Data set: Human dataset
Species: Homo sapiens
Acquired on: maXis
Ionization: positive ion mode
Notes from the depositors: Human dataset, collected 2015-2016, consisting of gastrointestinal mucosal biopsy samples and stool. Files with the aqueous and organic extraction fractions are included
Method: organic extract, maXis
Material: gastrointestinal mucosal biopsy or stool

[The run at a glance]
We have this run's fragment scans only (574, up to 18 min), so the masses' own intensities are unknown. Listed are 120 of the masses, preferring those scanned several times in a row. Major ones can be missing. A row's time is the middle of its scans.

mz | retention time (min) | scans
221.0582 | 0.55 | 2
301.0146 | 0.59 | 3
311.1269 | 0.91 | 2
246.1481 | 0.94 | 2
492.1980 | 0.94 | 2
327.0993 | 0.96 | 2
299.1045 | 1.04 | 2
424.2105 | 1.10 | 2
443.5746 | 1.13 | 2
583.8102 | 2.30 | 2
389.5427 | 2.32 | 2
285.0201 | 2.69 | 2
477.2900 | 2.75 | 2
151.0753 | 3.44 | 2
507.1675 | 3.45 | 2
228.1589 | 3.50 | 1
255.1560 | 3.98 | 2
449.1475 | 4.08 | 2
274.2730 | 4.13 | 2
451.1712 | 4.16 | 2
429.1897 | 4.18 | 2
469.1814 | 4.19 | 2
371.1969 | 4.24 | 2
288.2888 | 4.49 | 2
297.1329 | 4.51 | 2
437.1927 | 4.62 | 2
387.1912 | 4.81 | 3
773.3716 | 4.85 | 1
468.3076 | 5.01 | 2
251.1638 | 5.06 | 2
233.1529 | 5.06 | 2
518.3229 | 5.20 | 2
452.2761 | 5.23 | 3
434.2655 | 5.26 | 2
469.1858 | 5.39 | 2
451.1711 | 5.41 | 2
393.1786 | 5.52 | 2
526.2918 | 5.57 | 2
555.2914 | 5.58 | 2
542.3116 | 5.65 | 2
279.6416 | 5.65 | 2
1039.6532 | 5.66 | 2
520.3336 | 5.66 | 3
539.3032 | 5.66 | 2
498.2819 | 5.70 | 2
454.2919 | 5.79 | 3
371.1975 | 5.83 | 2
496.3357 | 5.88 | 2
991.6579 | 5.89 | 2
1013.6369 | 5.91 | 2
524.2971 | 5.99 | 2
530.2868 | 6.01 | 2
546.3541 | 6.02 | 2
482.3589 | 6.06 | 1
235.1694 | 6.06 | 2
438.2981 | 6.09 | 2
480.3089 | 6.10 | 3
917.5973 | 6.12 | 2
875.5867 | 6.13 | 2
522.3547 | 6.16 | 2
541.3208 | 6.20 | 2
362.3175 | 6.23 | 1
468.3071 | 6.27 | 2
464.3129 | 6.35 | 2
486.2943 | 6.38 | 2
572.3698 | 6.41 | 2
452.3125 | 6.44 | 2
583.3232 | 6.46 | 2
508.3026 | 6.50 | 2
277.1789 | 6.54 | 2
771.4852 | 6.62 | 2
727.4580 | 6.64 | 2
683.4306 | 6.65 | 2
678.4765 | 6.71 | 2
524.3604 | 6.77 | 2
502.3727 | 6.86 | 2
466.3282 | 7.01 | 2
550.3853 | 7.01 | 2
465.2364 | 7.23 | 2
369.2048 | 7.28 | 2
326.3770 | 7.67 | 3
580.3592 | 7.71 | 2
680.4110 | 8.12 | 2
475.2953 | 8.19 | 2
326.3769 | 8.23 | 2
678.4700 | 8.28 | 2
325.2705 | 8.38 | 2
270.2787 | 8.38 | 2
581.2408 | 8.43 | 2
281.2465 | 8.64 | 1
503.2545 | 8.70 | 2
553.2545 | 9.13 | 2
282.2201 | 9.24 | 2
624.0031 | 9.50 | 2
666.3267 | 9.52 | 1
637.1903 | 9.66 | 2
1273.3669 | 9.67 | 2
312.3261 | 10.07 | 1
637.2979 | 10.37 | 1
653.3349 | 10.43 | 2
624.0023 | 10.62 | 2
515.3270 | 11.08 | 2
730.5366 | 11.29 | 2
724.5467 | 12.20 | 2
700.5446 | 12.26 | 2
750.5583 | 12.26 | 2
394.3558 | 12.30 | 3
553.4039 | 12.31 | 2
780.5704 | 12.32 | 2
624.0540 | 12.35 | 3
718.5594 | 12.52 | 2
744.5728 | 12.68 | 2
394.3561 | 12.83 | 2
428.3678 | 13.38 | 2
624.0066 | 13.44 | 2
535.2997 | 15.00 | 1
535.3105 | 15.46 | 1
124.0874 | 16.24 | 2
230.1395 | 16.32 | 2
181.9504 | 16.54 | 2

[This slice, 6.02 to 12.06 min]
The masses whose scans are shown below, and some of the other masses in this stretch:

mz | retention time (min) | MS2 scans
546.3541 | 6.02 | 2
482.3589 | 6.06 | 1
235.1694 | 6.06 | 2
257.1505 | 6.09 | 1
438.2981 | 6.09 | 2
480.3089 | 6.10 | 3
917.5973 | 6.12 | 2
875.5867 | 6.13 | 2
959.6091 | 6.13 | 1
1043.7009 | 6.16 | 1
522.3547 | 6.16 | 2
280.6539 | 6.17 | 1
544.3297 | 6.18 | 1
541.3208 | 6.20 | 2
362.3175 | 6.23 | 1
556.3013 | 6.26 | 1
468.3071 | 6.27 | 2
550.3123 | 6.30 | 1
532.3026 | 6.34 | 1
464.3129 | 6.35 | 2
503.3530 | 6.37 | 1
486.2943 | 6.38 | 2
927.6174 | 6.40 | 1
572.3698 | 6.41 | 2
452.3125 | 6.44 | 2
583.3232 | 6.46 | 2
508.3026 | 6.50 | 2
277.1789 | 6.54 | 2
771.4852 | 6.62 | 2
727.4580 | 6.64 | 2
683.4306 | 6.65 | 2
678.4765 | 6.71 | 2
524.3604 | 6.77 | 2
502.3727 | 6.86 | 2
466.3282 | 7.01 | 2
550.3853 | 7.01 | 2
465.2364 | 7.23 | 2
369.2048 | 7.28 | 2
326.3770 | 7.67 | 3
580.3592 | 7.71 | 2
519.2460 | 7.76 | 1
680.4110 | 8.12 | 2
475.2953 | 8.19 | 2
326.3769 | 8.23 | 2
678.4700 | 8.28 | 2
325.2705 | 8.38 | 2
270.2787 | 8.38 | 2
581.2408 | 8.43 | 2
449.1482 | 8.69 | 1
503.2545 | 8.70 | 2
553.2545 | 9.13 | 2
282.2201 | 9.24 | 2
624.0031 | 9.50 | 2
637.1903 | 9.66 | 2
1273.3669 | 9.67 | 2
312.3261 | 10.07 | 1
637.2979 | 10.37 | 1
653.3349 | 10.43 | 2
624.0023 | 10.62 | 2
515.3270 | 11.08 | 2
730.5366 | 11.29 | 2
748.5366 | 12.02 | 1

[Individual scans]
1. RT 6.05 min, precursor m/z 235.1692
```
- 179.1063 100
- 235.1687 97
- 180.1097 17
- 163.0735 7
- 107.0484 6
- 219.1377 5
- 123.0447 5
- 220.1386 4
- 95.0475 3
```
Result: Likely 3,5-Ditert-butyl-4-hydroxybenzaldehyde, CC(C)(C)c1cc(C=O)cc(C(C)(C)C)c1O (C15H22O2, [M+H]+).
Ranked candidates for C15H22O2 [M+H]+: 3,5-Ditert-butyl-4-hydroxybenzaldehyde, CC(C)(C)c1cc(C=O)cc(C(C)(C)C)c1O: 89%; 3,5-Di-tert-butylsalicylaldehyde, CC(C)(C)c1cc(C=O)c(O)c(C(C)(C)C)c1: 5%; something else: 6%
Assigned peaks: 235.1687 C15H23O2+ (precursor); 219.1377 C14H19O2+ loss of CH4; 179.1063 C11H15O2+ from *c1cc(C=O)cc(C(C)(C)C)c1O; 123.0447 C7H7O2+; 107.0484 C7H7O+

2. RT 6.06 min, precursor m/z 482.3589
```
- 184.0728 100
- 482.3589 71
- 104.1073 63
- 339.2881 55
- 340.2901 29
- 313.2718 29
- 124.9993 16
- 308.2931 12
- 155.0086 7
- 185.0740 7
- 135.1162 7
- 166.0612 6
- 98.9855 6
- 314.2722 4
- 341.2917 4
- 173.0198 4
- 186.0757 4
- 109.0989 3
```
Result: Probably LPC O-16:0, C24H52NO6P, as [M+H]+.
Assigned peaks: 482.3589 C24H53NO6P+ (precursor); 339.2881 C21H39O3+; 313.2718 C19H37O3+; 184.0728 C5H15NO4P+; 166.0612 C5H13NO3P+; 135.1162 C10H15+; 124.9993 C2H6O4P+; 104.1073 C5H14NO+

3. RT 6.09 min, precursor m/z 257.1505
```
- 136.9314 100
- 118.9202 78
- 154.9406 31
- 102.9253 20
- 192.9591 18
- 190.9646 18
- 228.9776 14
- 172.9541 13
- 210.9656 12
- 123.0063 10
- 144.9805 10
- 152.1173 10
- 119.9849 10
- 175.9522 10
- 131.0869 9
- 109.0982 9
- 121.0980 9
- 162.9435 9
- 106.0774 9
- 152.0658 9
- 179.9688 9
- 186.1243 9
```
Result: Elutes with scan 1, and together they fit one molecule, C15H22O2, as [M+H]+ there and [M+Na]+ here. The ion is then C15H22NaO2+.

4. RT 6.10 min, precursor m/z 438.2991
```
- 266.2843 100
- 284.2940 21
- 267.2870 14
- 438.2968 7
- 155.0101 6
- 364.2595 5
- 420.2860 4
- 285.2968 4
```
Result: LPE O-16:1, C21H44NO6P, [M+H]+ (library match). The chain is known only by its carbons and double bonds.
Assigned peaks: 438.2968 C21H45NO6P+ (precursor); 420.2860 C21H43NO5P+ loss of H2O; 364.2595 C18H39NO4P+ loss of C3H6O2; 284.2940 C18H38NO+; 266.2843 C18H36N+; 155.0101 C3H8O5P+

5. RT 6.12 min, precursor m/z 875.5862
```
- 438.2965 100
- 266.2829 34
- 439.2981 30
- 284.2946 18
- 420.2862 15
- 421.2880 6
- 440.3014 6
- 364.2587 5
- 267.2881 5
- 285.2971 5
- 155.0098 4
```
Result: Comes out with scan 4, and together they fit one molecule, C21H44NO6P, as [M+H]+ there and [2M+H]+ here. So this ion is probably C42H89N2O12P2+.
Assigned peaks: 364.2587 C18H39NO4P+; 284.2946 C18H38NO+; 266.2829 C18H36N+

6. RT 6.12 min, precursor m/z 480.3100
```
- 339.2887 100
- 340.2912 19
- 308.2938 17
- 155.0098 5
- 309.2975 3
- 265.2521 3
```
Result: Lipid: LPE 18:1 (C23H46NO7P, [M+H]+). Double-bond position and branching are not determined.
Assigned peaks: 339.2887 C21H39O3+; 308.2938 C20H38NO+; 155.0098 C3H8O5P+

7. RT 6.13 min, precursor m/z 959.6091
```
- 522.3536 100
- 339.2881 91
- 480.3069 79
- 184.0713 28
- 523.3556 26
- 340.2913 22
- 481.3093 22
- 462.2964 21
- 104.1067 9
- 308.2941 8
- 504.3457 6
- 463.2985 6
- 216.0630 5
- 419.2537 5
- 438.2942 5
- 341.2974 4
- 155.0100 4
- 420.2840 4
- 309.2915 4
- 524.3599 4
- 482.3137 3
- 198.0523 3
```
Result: Comes out with scan 6, and the two masses fit one molecule, C23H46NO7P, as [M+H]+ there and [2M+H]+ here. That would make the ion C46H93N2O14P2+.
Assigned peaks: 339.2881 C21H39O3+; 308.2941 C20H38NO+; 216.0630 C5H15NO6P+; 155.0100 C3H8O5P+; 104.1067 C5H14NO+

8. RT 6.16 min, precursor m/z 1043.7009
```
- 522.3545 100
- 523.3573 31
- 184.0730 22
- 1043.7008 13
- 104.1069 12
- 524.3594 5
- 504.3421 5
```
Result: Ion formula C52H105N2O14P2+; adduct and structure open. Much of the strong signal is not assigned to this ion.

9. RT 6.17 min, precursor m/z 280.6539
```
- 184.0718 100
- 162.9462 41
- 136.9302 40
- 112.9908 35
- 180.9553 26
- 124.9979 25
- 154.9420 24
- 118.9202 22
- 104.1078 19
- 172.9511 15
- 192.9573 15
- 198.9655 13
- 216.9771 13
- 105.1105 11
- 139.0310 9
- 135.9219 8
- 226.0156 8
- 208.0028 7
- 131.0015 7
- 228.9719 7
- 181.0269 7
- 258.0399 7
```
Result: Likely inorganic or metal-containing ion.

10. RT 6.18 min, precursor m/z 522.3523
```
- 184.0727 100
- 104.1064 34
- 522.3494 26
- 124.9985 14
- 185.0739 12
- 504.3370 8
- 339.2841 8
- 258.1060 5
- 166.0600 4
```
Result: Lipid: LPC 18:1 (C26H52NO7P, [M+H]+).
Assigned peaks: 522.3494 C26H53NO7P+ (precursor); 184.0727 C5H15NO4P+; 124.9985 C2H6O4P+; 104.1064 C5H14NO+

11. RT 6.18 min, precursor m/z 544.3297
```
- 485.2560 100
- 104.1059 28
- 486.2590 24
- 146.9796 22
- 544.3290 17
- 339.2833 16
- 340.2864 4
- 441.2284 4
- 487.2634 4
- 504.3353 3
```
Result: Precursor loses C3H9N to 485.2560. Small ions: 104.1059 C5H14NO+. No formula scored well. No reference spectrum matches.

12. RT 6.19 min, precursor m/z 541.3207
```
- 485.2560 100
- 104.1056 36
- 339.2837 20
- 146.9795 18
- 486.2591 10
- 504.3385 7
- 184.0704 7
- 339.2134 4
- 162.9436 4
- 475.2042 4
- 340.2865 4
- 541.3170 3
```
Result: Precursor loses C4H8 to 485.2560. Small ions: 104.1056 C5H14NO+. No formula scored well. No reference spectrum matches.

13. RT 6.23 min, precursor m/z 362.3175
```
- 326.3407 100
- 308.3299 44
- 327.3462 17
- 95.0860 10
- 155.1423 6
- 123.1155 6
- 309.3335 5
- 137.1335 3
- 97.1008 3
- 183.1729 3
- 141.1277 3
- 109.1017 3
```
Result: Ion formula probably C21H45ClNO+.
Assigned peaks: 326.3407 C21H44NO+ loss of HCl; 308.3299 C21H42N+; 155.1423 C10H19O+; 123.1155 C9H15+; 95.0860 C7H11+

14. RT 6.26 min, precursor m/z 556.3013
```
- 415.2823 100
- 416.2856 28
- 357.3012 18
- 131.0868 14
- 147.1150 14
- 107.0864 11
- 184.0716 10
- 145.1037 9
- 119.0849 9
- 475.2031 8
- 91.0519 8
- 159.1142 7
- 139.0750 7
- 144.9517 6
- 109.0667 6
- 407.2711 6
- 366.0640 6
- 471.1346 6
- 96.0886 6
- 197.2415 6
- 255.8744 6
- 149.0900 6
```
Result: Ion formula probably C28H47NO8P+.
Assigned peaks: 415.2823 C26H39O4+; 407.2711 C24H40O3P+; 357.3012 C21H41O4+; 184.0716 C5H15NO4P+; 139.0750 C8H11O2+; 119.0849 C9H11+; 107.0864 C8H11+

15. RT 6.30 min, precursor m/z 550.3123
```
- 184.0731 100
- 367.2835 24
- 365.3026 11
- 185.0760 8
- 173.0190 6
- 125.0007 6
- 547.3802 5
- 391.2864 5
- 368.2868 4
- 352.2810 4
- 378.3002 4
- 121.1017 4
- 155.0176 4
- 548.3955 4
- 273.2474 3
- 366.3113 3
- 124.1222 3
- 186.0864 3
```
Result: Ion formula probably C26H49NO9P+.
Assigned peaks: 391.2864 C24H39O4+; 378.3002 C23H40NO3+; 367.2835 C22H39O4+; 365.3026 C23H41O3+; 352.2810 C21H38NO3+; 184.0731 C5H15NO4P+; 125.0007 C2H6O4P+

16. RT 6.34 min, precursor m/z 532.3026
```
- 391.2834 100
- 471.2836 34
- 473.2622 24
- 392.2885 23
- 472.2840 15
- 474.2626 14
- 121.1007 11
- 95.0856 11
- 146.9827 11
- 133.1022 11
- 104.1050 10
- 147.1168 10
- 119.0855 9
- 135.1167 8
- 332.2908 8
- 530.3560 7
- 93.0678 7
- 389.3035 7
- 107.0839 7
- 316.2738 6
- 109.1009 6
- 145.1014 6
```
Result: Ion formula probably C26H47NO8P+.
Assigned peaks: 474.2626 C23H41NO7P+ loss of C3H6O; 473.2622 C24H42O7P+ loss of C2H5NO; 471.2836 C25H44O6P+ loss of CH3NO2; 391.2834 C24H39O4+; 389.3035 C25H41O3+; 147.1168 C11H15+; 146.9827 C4H4O4P+; 145.1014 C11H13+; 135.1167 C10H15+; 133.1022 C10H13+; 121.1007 C9H13+; 119.0855 C9H11+; 109.1009 C8H13+; 107.0839 C8H11+; 95.0856 C7H11+

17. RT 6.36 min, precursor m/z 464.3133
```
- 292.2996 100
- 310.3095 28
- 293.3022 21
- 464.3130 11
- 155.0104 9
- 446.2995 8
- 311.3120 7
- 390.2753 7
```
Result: LPE O-18:2, C23H46NO6P, [M+H]+ (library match). The chain is known only by its carbons and double bonds.
Assigned peaks: 464.3130 C23H47NO6P+ (precursor); 446.2995 C23H45NO5P+ loss of H2O; 390.2753 C20H41NO4P+ loss of C3H6O2; 310.3095 C20H40NO+; 292.2996 C20H38N+; 155.0104 C3H8O5P+

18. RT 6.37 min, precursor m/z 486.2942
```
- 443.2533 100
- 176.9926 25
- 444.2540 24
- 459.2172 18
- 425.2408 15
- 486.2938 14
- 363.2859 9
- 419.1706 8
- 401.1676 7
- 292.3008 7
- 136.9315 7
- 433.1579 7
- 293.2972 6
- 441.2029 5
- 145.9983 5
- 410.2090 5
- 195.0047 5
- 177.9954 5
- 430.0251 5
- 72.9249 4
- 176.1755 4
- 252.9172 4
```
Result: Elutes with scan 17, and the two masses fit one molecule, C23H46NO6P, as [M+H]+ there and [M+Na]+ here. Probably LPE O-18:2, C23H46NO6P, as [M+Na]+.
Assigned peaks: 486.2938 C23H46NNaO6P+ (precursor); 443.2533 C21H41NaO6P+ loss of C2H5N; 425.2408 C21H39NaO5P+ loss of C2H7NO; 363.2859 C21H40NaO3+; 292.3008 C20H38N+; 176.9926 C3H7NaO5P+; 145.9983 C2H6NNaO3P+

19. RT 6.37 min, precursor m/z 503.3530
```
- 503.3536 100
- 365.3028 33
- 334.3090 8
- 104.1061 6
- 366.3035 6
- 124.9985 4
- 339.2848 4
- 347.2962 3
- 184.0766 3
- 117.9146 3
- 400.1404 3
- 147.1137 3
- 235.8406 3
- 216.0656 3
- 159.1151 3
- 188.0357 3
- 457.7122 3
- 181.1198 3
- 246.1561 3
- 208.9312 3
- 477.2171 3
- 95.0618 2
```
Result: Small ions: 104.1061 C5H14NO+. No formula scored well. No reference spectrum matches.

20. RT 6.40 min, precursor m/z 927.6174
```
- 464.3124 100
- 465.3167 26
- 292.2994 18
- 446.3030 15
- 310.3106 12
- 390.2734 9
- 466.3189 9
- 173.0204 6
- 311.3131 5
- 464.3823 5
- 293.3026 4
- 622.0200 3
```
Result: Elutes with scan 17, and the two masses fit one molecule, C23H46NO6P, as [M+H]+ there and [2M+H]+ here. The ion is then C46H93N2O12P2+.
Assigned peaks: 464.3823 C25H55NO4P+; 390.2734 C20H41NO4P+; 310.3106 C20H40NO+; 292.2994 C20H38N+

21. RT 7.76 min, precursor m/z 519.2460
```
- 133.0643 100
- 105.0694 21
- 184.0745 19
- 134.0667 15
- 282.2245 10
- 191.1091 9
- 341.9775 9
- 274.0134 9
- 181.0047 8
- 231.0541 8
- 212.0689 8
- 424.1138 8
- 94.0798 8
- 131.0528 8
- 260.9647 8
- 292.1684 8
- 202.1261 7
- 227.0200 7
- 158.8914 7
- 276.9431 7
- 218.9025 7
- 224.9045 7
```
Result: Small ions: 105.0694 C8H9+. No formula scored well. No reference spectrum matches.

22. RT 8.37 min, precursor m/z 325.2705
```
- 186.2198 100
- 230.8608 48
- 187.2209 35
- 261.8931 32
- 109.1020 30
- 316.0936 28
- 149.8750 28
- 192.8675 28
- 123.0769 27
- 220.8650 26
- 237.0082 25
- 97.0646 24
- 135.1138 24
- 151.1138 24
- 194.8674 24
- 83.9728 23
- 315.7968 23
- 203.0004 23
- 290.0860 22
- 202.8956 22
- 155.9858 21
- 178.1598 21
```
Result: Small ions: 109.1020 C8H13+. No formula scored well. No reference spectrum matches.

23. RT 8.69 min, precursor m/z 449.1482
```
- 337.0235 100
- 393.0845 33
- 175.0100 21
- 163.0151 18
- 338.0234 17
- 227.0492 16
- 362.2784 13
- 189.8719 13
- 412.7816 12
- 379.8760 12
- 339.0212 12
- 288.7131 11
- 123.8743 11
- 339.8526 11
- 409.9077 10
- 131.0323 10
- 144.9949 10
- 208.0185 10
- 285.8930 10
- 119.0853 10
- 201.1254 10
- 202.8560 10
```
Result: Precursor loses C4H8 to 393.0845. Small ions: 119.0853 C9H11+. No formula scored well. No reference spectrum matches.

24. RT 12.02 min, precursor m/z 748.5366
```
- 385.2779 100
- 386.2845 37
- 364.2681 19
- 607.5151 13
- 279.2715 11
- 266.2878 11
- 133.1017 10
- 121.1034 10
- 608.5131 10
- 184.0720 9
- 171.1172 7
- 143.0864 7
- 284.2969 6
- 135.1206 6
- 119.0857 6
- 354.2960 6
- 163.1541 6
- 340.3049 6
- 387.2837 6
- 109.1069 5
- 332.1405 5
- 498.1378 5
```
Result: Ion formula probably C36H78NO14+. This spectrum alone may not be enough to confirm it.
Assigned peaks: 608.5131 C33H70NO8+; 607.5151 C34H71O8+; 386.2845 C28H36N+; 364.2681 C18H38NO6+; 171.1172 C13H15+; 143.0864 C11H11+; 133.1017 C10H13+; 119.0857 C9H11+

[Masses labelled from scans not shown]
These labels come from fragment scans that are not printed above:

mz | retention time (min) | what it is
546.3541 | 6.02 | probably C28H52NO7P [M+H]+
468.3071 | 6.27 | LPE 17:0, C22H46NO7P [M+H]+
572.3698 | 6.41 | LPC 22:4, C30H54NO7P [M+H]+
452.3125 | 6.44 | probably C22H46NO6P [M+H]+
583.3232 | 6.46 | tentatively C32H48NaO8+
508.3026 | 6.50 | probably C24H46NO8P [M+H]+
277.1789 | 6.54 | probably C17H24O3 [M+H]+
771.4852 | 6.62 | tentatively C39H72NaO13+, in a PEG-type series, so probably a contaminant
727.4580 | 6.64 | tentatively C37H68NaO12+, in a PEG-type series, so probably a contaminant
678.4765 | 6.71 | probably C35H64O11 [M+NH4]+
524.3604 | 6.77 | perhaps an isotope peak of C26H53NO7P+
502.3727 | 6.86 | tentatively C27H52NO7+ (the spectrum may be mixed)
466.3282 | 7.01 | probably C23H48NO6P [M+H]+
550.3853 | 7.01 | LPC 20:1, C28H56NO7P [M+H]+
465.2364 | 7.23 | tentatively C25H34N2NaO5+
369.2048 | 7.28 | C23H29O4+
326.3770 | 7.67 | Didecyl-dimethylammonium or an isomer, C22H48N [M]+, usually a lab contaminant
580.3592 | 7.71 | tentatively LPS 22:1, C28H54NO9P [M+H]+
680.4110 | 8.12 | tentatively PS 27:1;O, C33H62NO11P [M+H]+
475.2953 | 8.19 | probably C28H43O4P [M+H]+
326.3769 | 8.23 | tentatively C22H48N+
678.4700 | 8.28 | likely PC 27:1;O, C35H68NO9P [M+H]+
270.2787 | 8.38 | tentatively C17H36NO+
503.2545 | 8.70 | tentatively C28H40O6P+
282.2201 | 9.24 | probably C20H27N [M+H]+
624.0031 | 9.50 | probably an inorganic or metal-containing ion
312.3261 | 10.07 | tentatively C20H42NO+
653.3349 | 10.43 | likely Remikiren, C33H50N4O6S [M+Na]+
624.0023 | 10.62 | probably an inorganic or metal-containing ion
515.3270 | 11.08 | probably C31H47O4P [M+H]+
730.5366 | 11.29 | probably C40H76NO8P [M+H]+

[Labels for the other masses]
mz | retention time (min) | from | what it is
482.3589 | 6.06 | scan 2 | likely LPC O-16:0, C24H52NO6P [M+H]+
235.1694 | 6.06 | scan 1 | likely 3,5-Ditert-butyl-4-hydroxybenzaldehyde, C15H22O2 [M+H]+, usually a lab contaminant
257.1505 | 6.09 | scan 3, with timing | probably [M+Na]+ of the molecule that gives 235.1694 (likely 3,5-Ditert-butyl-4-hydroxybenzaldehyde), usually a lab contaminant
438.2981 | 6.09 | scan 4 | putatively LPE O-16:1, C21H44NO6P [M+H]+
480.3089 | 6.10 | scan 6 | LPE 18:1, C23H46NO7P [M+H]+
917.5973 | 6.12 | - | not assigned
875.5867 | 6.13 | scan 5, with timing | probably [2M+H]+ of the molecule that gives 438.2981 (putatively LPE O-16:1)
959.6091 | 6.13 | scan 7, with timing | probably [2M+H]+ of the molecule that gives 480.3089 (LPE 18:1)
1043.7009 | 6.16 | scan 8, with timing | probably [2M+H]+ of the molecule that gives 522.3547 (LPC 18:1)
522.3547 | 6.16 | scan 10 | LPC 18:1, C26H52NO7P [M+H]+
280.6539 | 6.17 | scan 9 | probably an inorganic or metal-containing ion
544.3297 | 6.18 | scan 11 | not assigned
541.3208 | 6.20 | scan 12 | not assigned
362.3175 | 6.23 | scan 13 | tentatively C21H45ClNO+
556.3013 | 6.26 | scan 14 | tentatively C28H47NO8P+
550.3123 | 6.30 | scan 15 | tentatively C26H49NO9P+
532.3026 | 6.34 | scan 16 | tentatively C26H47NO8P+
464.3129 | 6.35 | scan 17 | putatively LPE O-18:2, C23H46NO6P [M+H]+
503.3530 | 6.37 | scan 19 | not assigned
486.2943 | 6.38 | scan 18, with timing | probably [M+Na]+ of the molecule that gives 464.3129 (putatively LPE O-18:2)
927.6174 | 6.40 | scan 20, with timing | probably [2M+H]+ of the molecule that gives 464.3129 (putatively LPE O-18:2)
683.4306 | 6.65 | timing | probably [M+Na]+ of the molecule that gives 678.4765 (C35H64O11)
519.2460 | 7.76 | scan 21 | not assigned
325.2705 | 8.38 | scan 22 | not assigned
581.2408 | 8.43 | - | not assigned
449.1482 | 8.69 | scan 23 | not assigned
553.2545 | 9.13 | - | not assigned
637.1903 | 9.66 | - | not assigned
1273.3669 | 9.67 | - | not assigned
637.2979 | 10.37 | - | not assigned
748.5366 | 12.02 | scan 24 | tentatively C36H78NO14+

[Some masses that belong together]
- At 6.06 min, 2 masses probably come from one molecule, likely 3,5-Ditert-butyl-4-hydroxybenzaldehyde (C15H22O2), usually a lab contaminant: 235.1694 [M+H]+ and 257.1505 [M+Na]+.
- At 6.09 min, 2 masses probably come from one molecule, putatively LPE O-16:1 (C21H44NO6P): 438.2981 [M+H]+ and 875.5867 [2M+H]+.
- At 6.10 min, 2 masses probably come from one molecule, LPE 18:1 (C23H46NO7P): 480.3089 [M+H]+ and 959.6091 [2M+H]+.
- At 6.16 min, 2 masses probably come from one molecule, LPC 18:1 (C26H52NO7P): 522.3547 [M+H]+ and 1043.7009 [2M+H]+.
- At 6.35 min, 3 masses probably come from one molecule, putatively LPE O-18:2 (C23H46NO6P): 464.3129 [M+H]+, 486.2943 [M+Na]+ and 927.6174 [2M+H]+.
- At 6.71 min, 2 masses probably come from one molecule, C35H64O11: 678.4765 [M+NH4]+ and 683.4306 [M+Na]+.